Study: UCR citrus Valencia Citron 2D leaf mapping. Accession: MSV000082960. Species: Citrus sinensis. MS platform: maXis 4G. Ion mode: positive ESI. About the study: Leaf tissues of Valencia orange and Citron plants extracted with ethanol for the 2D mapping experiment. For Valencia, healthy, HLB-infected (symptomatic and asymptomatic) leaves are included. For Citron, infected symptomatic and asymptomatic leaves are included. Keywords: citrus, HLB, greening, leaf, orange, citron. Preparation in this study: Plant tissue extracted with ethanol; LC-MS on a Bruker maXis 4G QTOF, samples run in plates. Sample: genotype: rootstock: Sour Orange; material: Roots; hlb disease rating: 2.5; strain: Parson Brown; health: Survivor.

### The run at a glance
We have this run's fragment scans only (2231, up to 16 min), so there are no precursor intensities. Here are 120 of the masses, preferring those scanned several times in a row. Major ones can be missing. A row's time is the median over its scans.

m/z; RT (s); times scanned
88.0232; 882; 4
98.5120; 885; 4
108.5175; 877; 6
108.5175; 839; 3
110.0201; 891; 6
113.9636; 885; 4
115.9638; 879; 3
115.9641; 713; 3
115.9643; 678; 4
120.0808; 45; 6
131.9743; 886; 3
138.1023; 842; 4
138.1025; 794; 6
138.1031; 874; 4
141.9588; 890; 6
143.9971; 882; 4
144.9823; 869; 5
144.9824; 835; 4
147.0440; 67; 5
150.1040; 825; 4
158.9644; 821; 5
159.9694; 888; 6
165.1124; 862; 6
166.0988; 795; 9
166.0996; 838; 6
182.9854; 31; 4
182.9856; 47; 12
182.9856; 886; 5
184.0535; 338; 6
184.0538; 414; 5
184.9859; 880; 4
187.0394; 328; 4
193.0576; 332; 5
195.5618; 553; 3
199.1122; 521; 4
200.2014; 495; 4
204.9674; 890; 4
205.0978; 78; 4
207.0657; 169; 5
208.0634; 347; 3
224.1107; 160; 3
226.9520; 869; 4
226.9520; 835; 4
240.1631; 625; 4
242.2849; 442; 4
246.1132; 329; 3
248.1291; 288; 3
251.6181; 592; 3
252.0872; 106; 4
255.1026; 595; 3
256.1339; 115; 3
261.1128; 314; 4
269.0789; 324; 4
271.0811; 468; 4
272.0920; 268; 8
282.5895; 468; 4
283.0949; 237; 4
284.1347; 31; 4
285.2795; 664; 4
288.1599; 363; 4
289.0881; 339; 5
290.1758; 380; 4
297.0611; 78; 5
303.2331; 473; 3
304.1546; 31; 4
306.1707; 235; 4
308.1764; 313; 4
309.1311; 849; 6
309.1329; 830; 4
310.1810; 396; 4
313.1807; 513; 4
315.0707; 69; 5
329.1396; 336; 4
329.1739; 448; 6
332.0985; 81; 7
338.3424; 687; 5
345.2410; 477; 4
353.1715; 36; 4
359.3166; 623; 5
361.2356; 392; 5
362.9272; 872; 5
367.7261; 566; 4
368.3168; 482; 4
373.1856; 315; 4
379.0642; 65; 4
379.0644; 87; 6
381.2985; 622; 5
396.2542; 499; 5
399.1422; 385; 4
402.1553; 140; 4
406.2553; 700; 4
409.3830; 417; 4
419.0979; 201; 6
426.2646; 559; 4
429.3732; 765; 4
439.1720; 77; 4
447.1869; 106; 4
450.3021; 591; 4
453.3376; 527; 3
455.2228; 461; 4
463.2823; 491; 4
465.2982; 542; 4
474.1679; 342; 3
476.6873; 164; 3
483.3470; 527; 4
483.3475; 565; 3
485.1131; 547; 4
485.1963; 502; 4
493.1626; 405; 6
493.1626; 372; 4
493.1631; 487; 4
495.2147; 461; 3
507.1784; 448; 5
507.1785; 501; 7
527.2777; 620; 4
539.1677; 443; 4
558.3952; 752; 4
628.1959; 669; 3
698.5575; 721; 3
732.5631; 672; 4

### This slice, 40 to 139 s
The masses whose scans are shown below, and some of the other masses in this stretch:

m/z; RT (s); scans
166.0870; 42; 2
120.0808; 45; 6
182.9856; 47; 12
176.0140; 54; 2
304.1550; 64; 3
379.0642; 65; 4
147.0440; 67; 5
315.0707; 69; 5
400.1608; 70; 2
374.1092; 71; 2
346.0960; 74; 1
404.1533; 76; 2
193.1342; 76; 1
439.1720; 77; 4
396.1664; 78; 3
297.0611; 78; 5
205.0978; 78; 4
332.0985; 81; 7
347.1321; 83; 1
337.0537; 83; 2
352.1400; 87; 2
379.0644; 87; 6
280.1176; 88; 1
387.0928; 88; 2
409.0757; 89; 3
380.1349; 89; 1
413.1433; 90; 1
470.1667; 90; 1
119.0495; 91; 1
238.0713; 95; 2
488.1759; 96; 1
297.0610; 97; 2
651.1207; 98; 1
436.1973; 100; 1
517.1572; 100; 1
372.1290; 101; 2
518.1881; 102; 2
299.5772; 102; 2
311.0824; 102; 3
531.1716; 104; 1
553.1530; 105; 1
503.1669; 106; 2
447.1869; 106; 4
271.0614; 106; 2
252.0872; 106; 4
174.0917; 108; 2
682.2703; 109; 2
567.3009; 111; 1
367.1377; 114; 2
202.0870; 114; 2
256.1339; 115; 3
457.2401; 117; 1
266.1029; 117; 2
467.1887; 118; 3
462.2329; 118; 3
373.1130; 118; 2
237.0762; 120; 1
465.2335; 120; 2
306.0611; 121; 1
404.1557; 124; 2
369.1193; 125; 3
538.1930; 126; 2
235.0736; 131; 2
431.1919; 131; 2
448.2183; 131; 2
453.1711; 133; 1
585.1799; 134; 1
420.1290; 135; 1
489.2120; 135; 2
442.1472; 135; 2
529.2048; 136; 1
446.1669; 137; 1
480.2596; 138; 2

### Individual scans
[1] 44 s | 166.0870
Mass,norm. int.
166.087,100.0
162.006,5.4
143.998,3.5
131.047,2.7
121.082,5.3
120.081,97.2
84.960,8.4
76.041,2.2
Neutral formula C9H11NO2 ([M+H]+); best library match Phenylalanine, SMILES NC(Cc1ccccc1)C(=O)O. Belongs to Carboxylic acids and derivatives.
Peak formulas, by exact mass: 120.081 = C8H10N+ (CH2O2 lost); 166.087 = precursor

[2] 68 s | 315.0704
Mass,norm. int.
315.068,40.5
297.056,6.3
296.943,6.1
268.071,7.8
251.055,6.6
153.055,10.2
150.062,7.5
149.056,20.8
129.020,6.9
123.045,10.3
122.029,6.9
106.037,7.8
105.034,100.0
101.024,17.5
The ion is C13H15O9+. Another ion of the same compound would help confirm this.
Peak formulas, by exact mass: 101.024 = C4H5O3+; 105.034 = C7H5O+; 123.045 = C7H7O2+; 129.020 = C5H5O4+; 153.055 = C8H9O3+; 251.055 = C12H11O6+ (CH2O2 + H2O lost); 315.068 = precursor

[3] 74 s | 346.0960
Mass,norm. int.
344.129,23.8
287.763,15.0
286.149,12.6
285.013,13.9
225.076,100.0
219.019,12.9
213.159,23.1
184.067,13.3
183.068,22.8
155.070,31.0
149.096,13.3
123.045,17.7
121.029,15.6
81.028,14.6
Best ion formula, uncertain: C14H20NO7S+.
Peak formulas, by exact mass: 121.029 = C7H5O2+; 123.045 = C7H7O2+; 149.096 = C10H13O+; 155.070 = C8H11O3+; 183.068 = C6H15O4S+; 225.076 = C11H13O5+

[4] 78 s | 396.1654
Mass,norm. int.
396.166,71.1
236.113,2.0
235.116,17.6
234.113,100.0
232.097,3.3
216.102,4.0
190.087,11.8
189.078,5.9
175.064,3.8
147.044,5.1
Likely formula C19H25NO8 ([M+H]+, ion C19H26NO8+).
Peak formulas, by exact mass: 147.044 = C9H7O2+; 189.078 = C8H13O5+; 190.087 = C11H12NO2+; 234.113 = C13H16NO3+; 396.166 = precursor
Ranked candidates for C19H25NO8 [M+H]+: CC(O)Cc1cc(=O)c2cc(OC3OC(CO)C(O)C(O)C3O)ccc2n1C (in silico): 12%; other: 88%

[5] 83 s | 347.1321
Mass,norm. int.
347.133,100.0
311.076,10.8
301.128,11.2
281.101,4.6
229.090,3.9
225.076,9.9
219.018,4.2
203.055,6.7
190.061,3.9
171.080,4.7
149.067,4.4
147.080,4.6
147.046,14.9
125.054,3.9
Best ion formula, uncertain: C15H23O9+. Another ion of the same compound would help confirm this.

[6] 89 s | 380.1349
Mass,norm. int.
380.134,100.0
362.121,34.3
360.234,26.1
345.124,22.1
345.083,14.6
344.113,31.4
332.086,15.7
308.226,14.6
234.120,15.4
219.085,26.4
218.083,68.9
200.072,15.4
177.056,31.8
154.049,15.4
Tentative formulas, best first: C16H23NNaO8+ 0.16. Precursor loses 2 H2O to 344.113, C6H10O5 to 218.083, C6H12O6 to 200.072, C8H13NO5 to 177.056.

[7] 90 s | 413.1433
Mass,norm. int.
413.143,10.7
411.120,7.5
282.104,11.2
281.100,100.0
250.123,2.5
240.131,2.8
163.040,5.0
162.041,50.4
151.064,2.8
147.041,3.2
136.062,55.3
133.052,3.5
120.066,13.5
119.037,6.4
Formula C15H20N6O8, ion [M+H]+. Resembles N6-Threonylcarbamoyladenosine (CC(O)C(NC(=O)Nc1ncnc2c1ncn2C1OC(CO)C(O)C1O)C(=O)O) but not peak for peak; possibly an isomer. (Nucleosides, nucleotides, and analogues / Purine nucleosides).
Peak formulas, by exact mass: 120.066 = C4H10NO3+; 281.100 = C10H13N6O4+; 413.143 = precursor

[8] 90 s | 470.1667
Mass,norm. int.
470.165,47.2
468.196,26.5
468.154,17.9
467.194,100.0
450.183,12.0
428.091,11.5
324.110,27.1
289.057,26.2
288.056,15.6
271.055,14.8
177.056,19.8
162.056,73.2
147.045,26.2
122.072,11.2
Best ion formula, uncertain: C21H28NO11+. Another ion of the same compound would help confirm this.
Peak formulas, by exact mass: 147.045 = C9H7O2+; 162.056 = C9H8NO2+; 177.056 = C10H9O3+; 288.056 = C7H14NO11+; 289.057 = C11H13O9+; 324.110 = C15H18NO7+; 470.165 = precursor

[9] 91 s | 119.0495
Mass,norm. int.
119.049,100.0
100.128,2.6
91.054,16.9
The ion is C8H7O+. This scan alone may not settle the call.
Peak formulas, by exact mass: 91.054 = C7H7+ (CO lost); 119.049 = precursor

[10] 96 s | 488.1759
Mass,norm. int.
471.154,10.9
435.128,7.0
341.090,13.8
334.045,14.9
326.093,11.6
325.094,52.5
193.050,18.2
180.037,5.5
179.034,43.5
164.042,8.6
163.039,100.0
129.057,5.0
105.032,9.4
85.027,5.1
Likely formula C21H26O12 ([M+NH4]+, ion C21H30NO12+). Likely class: Coumarins and derivatives.
Peak formulas, by exact mass: 163.039 = C9H7O3+; 179.034 = C9H7O4+; 193.050 = C10H9O4+; 325.094 = C15H17O8+; 341.090 = C15H17O9+; 435.128 = C21H23O10+ (2 H2O + NH3 lost); 471.154 = C21H27O12+ (NH3 lost)
Ranked candidates for C21H26O12 [M+NH4]+: CC1OC(OCC2OC(Oc3ccc4ccc(=O)oc4c3)C(O)C(O)C2O)C(O)C(O)C1O: 52%; other: 48%

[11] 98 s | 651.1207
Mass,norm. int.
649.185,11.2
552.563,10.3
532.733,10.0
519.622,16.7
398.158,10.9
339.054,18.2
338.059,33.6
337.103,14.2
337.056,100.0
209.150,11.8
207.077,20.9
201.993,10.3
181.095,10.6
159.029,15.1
Best ion formula, uncertain: C26H28NaO18+. This scan alone may not settle the call.
Peak formulas, by exact mass: 159.029 = C6H7O5+; 207.077 = C13H12NaO+; 337.103 = C18H18NaO5+

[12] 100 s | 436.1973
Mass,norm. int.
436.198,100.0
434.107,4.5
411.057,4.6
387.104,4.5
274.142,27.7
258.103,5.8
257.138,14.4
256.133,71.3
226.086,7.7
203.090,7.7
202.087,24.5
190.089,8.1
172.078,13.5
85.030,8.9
Likely formula C22H29NO8 ([M+H]+, ion C22H30NO8+). Likely class: Quinolines and derivatives.
Peak formulas, by exact mass: 85.030 = C4H5O2+; 172.078 = C11H10NO+; 202.087 = C12H12NO2+; 226.086 = C14H12NO2+; 256.133 = C16H18NO2+; 436.198 = precursor

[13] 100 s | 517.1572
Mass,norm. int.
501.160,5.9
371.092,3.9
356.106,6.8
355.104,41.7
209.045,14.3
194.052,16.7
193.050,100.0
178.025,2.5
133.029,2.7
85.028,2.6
The ion is C22H29O14+. Likely class: Cinnamic acids and derivatives.
Peak formulas, by exact mass: 193.050 = C10H9O4+; 209.045 = C10H9O5+; 355.104 = C16H19O9+

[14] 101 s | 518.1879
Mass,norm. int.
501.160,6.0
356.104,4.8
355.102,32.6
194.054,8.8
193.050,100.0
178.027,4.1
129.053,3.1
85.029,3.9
Likely formula C22H28O13 ([M+NH4]+, ion C22H32NO13+). Likely class: Coumarins and derivatives.
Peak formulas, by exact mass: 193.050 = C10H9O4+; 355.102 = C16H19O9+; 501.160 = C22H29O13+ (NH3 lost)
Ranked candidates for C22H28O13 [M+NH4]+: COc1cc2ccc(=O)oc2cc1OC1OC(COC2OC(C)C(O)C(O)C2O)C(O)C(O)C1O: 19%; COc1cc2oc(=O)ccc2cc1OC1OC(COC2OC(C)C(O)C(O)C2O)C(O)C(O)C1O (in silico): 3%; other: 78%

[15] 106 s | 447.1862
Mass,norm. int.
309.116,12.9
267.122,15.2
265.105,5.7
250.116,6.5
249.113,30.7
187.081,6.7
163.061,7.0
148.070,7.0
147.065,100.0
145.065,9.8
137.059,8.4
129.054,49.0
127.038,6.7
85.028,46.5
Likely formula C20H30O11 ([M+H]+, ion C20H31O11+).
Peak formulas, by exact mass: 85.028 = C4H5O2+; 129.054 = C6H9O3+; 137.059 = C8H9O2+; 145.065 = C10H9O+; 147.065 = C6H11O4+; 163.061 = C6H11O5+; 249.113 = C14H17O4+; 267.122 = C14H19O5+

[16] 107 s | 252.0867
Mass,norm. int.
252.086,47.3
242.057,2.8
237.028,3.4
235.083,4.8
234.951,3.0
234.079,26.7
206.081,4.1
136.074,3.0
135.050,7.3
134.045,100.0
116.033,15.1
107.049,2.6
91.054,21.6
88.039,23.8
[M+H]+ of C12H13NO5. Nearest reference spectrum Phenylacetylaspartic acid, O=C(O)CC(NC(=O)Cc1ccccc1)C(=O)O; the fit is partial, so an isomer is as likely. (Organic acids and derivatives > Carboxylic acids and derivatives).
Peak formulas, by exact mass: 88.039 = C3H6NO2+; 91.054 = C7H7+; 116.033 = C4H6NO3+; 134.045 = C4H8NO4+; 206.081 = C11H12NO3+ (CH2O2 lost); 234.079 = C12H12NO4+ (H2O lost); 252.086 = precursor

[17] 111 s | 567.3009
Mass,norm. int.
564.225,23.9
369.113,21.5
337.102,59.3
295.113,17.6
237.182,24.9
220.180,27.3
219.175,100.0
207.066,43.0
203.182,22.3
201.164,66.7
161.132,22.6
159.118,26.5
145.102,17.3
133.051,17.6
By mass alone: 159.118 C12H15+, 145.102 C11H13+.

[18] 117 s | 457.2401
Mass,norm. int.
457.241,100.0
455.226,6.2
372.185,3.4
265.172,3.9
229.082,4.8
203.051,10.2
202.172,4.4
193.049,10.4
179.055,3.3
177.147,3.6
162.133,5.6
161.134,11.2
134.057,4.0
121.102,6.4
By mass alone: 161.134 C12H17+, 121.102 C9H13+.

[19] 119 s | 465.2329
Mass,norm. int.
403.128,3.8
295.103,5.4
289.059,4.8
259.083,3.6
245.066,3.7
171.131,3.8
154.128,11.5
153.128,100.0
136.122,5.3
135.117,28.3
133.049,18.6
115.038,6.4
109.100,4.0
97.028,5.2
The ion is C21H37O11+.
Peak formulas, by exact mass: 97.028 = C5H5O2+; 115.038 = C5H7O3+; 133.049 = C5H9O4+; 135.117 = C10H15+; 153.128 = C10H17O+; 295.103 = C11H19O9+

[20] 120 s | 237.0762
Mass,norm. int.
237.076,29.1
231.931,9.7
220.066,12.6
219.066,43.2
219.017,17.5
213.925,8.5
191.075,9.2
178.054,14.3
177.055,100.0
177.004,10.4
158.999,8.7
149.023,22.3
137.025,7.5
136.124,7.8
The ion is C12H13O5+.
Peak formulas, by exact mass: 137.025 = C7H5O3+; 149.023 = C8H5O3+ (C4H8O2 lost); 177.055 = C10H9O3+ (C2H4O2 lost); 219.066 = C12H11O4+ (H2O lost); 237.076 = precursor

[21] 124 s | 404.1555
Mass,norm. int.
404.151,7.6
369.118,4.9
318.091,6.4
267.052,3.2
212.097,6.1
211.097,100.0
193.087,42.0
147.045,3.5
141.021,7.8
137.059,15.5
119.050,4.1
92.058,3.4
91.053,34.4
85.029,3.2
The ion is C17H26NO10+. Likely class: Organooxygen compounds.
Peak formulas, by exact mass: 119.050 = C8H7O+; 137.059 = C8H9O2+; 193.087 = C11H13O3+; 211.097 = C11H15O4+; 369.118 = C17H21O9+ (H2O + NH3 lost)

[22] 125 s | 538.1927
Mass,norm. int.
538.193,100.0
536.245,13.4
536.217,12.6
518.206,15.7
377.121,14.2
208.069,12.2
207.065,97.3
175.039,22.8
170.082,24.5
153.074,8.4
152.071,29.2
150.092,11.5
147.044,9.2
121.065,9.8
Likely formula C25H31NO12 ([M+H]+, ion C25H32NO12+).
Peak formulas, by exact mass: 121.065 = C8H9O+; 147.044 = C9H7O2+; 150.092 = C9H12NO+; 152.071 = C8H10NO2+; 170.082 = C8H12NO3+; 175.039 = C10H7O3+; 207.065 = C11H11O4+; 377.121 = C19H21O8+; 538.193 = precursor
Ranked candidates for C25H31NO12 [M+H]+: COc1cc(C=CC(=O)OCC2OC(OCc3cnc(C)c(O)c3CO)C(O)C(O)C2O)cc(OC)c1O (in silico): 18%; other: 82%

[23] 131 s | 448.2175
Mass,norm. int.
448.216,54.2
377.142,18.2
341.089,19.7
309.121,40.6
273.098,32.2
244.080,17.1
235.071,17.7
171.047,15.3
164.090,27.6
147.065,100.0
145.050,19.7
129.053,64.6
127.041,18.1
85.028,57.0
Likely formula C20H30O10 ([M+NH4]+, ion C20H34NO10+). Likely class: Organooxygen compounds.
Peak formulas, by exact mass: 85.028 = C4H5O2+; 127.041 = C6H7O3+; 145.050 = C6H9O4+; 147.065 = C6H11O4+; 273.098 = C12H17O7+; 309.121 = C12H21O9+; 448.216 = precursor
Ranked candidates for C20H30O10 [M+NH4]+: CC1OC(OC2C(OCCc3ccccc3)OC(CO)C(O)C2O)C(O)C(O)C1O: 16%; 2-Phenylethyl D-rutinoside, CC1OC(OCC2OC(OCCc3ccccc3)C(O)C(O)C2O)C(O)C(O)C1O: 12%; CC1OC(OC2C(O)C(CO)OC(OCCc3ccccc3)C2O)C(O)C(O)C1O: 3%; other: 69%

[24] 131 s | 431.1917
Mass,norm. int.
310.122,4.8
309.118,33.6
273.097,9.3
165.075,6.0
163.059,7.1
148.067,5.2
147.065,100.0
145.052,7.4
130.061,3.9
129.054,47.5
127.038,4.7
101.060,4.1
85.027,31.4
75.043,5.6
Appears at about the same time as scan 23, and together they fit one molecule, C20H30O10, as [M+NH4]+ there and [M+H]+ here. [M+H]+ of C20H30O10; probably 2-Phenylethyl D-rutinoside, CC1OC(OCC2OC(OCCc3ccccc3)C(O)C(O)C2O)C(O)C(O)C1O or a near isomer. Likely class: Organooxygen compounds.
Peak formulas, by exact mass: 75.043 = C3H7O2+; 85.027 = C4H5O2+; 101.060 = C5H9O2+; 127.038 = C6H7O3+; 129.054 = C6H9O3+; 147.065 = C6H11O4+; 163.059 = C6H11O5+; 273.097 = C12H17O7+; 309.118 = C12H21O9+
Ranked candidates for C20H30O10 [M+H]+: 2-Phenylethyl D-rutinoside, CC1OC(OCC2OC(OCCc3ccccc3)C(O)C(O)C2O)C(O)C(O)C1O: 18%; other: 82%

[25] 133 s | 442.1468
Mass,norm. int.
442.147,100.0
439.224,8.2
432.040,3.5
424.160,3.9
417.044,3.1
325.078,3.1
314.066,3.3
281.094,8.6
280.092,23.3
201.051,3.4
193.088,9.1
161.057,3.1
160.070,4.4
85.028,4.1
Likely formula C21H25NO8 ([M+Na]+, ion C21H25NNaO8+). Another ion of the same compound would help confirm this.
Peak formulas, by exact mass: 85.028 = C4H5O2+; 161.057 = C8H10NaO2+; 193.088 = C11H13O3+; 442.147 = precursor

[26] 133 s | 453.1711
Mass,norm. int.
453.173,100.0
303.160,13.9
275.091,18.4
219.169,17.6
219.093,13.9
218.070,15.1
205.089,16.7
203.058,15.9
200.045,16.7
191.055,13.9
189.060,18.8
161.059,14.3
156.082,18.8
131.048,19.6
Appears at about the same time as scan 24, and the two masses fit one molecule, C20H30O10, as [M+H]+ there and [M+Na]+ here. The ion is then C20H30NaO10+.

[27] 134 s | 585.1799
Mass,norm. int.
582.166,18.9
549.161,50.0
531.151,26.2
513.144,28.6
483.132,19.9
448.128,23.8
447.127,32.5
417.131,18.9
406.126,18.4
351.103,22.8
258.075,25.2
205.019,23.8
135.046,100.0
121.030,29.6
Precursor loses 2 H2O to 549.161, 3 H2O to 531.151.

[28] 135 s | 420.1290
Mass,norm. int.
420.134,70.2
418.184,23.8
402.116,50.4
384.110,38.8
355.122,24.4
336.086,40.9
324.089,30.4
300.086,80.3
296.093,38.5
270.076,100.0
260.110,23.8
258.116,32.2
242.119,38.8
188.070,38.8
Best ion formula, uncertain: C20H22NO9+.
Peak formulas, by exact mass: 188.070 = C11H10NO2+; 242.119 = C15H16NO2+; 258.116 = C15H16NO3+; 260.110 = C18H14NO+; 270.076 = C15H12NO4+; 296.093 = C17H14NO4+; 300.086 = C16H14NO5+; 324.089 = C18H14NO5+; 336.086 = C19H14NO5+; 384.110 = C20H18NO7+ (2 H2O lost); 402.116 = C20H20NO8+ (H2O lost); 420.134 = precursor

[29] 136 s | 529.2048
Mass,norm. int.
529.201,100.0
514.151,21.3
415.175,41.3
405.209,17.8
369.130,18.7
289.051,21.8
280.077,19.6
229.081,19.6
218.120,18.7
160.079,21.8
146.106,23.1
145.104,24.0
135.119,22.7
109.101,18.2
Best ion formula, uncertain: C26H34NaO10+. This scan alone may not settle the call.

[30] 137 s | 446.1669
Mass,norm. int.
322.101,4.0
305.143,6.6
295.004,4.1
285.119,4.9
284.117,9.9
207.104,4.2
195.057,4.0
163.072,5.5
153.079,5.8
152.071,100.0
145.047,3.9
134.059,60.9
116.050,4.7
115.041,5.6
Likely formula C19H27NO11 ([M+H]+, ion C19H28NO11+).
Peak formulas, by exact mass: 116.050 = C8H6N+; 134.059 = C8H8NO+; 152.071 = C8H10NO2+; 207.104 = C12H15O3+
Ranked candidates for C19H27NO11 [M+H]+: Lucuminamide, NC(=O)C(OC1OC(COC2OCC(O)C(O)C2O)C(O)C(O)C1O)c1ccccc1: 7%; CNc1ccccc1C(=O)OC1OC(COC2OCC(O)C(O)C2O)C(O)C(O)C1O (in silico): 5%; CNc1ccccc1C(=O)OC1OC(COC2OCC(O)(CO)C2O)C(O)C(O)C1O (in silico): 3%; other: 85%

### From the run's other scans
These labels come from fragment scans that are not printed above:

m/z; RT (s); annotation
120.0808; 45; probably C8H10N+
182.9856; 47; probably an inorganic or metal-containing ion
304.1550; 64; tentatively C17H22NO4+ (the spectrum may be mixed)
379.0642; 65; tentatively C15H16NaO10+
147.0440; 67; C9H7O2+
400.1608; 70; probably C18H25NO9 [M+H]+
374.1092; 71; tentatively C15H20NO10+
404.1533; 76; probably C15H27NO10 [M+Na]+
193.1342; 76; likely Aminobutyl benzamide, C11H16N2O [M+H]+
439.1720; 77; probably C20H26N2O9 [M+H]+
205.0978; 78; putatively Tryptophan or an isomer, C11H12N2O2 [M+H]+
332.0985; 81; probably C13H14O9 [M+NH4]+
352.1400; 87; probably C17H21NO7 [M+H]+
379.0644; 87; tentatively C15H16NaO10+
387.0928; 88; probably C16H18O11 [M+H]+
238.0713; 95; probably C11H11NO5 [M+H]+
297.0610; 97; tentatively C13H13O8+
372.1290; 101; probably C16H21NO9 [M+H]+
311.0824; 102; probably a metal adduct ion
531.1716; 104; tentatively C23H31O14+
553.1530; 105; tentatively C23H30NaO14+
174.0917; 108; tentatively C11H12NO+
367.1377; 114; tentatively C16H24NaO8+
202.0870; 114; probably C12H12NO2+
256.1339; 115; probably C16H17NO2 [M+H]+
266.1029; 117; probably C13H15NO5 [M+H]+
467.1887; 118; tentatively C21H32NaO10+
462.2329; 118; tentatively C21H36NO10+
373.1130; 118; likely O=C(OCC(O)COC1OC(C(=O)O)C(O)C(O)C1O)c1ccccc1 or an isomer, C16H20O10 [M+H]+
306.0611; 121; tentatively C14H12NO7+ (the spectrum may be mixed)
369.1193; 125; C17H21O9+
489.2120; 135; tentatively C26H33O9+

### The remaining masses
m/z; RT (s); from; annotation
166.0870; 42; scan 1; putatively Phenylalanine, C9H11NO2 [M+H]+
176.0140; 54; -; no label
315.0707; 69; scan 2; probably C13H15O9+
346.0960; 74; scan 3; tentatively C14H20NO7S+
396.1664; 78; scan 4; probably C19H25NO8 [M+H]+
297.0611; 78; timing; probably [M+H-H2O]+ of the molecule that gives 332.0985 (C13H14O9)
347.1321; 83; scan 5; tentatively C15H23O9+
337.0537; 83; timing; probably [M+Na]+ of the molecule that gives 332.0985 (C13H14O9)
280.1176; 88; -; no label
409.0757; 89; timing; probably [M+Na]+ of the molecule that gives 387.0928 (C16H18O11)
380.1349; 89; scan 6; no label
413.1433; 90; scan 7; tentatively N6-Threonylcarbamoyladenosine or an isomer, C15H20N6O8 [M+H]+
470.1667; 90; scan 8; tentatively C21H28NO11+
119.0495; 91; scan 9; probably C8H7O+
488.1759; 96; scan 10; probably C21H26O12 [M+NH4]+
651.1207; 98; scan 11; tentatively C26H28NaO18+
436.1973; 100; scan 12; probably C22H29NO8 [M+H]+
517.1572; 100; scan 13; C22H29O14+
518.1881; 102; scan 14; probably C22H28O13 [M+NH4]+
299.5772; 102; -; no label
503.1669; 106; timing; probably [2M+H]+ of the molecule that gives 252.0872 (tentatively Phenylacetylaspartic acid or an isomer)
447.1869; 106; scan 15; probably C20H30O11 [M+H]+
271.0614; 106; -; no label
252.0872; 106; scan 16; tentatively Phenylacetylaspartic acid or an isomer, C12H13NO5 [M+H]+
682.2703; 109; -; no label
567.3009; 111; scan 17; no label
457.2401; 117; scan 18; no label
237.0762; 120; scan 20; C12H13O5+
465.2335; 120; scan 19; C21H37O11+
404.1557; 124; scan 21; C17H26NO10+
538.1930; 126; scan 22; probably C25H31NO12 [M+H]+
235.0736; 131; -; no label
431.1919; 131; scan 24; likely 2-Phenylethyl D-rutinoside or an isomer, C20H30O10 [M+H]+
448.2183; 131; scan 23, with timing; probably [M+NH4]+ of the molecule that gives 431.1919 (likely 2-Phenylethyl D-rutinoside or an isomer)
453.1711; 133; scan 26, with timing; probably [M+Na]+ of the molecule that gives 431.1919 (likely 2-Phenylethyl D-rutinoside or an isomer)
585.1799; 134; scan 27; no label
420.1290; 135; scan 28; tentatively C20H22NO9+
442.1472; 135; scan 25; probably C21H25NO8 [M+Na]+
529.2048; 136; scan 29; tentatively C26H34NaO10+
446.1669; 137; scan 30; probably C19H27NO11 [M+H]+
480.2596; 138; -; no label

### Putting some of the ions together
- At 81 s, 3 masses probably come from one molecule, C13H14O9: 332.0985 [M+NH4]+, 337.0537 [M+Na]+ and 297.0611 [M+H-H2O]+.
- At 88 s, 2 masses probably come from one molecule, C16H18O11: 387.0928 [M+H]+ and 409.0757 [M+Na]+.
- At 106 s, 2 masses probably come from one molecule, tentatively Phenylacetylaspartic acid or an isomer (C12H13NO5): 252.0872 [M+H]+ and 503.1669 [2M+H]+.
- At 131 s, 3 masses probably come from one molecule, likely 2-Phenylethyl D-rutinoside or an isomer (C20H30O10): 431.1919 [M+H]+, 453.1711 [M+Na]+ and 448.2183 [M+NH4]+.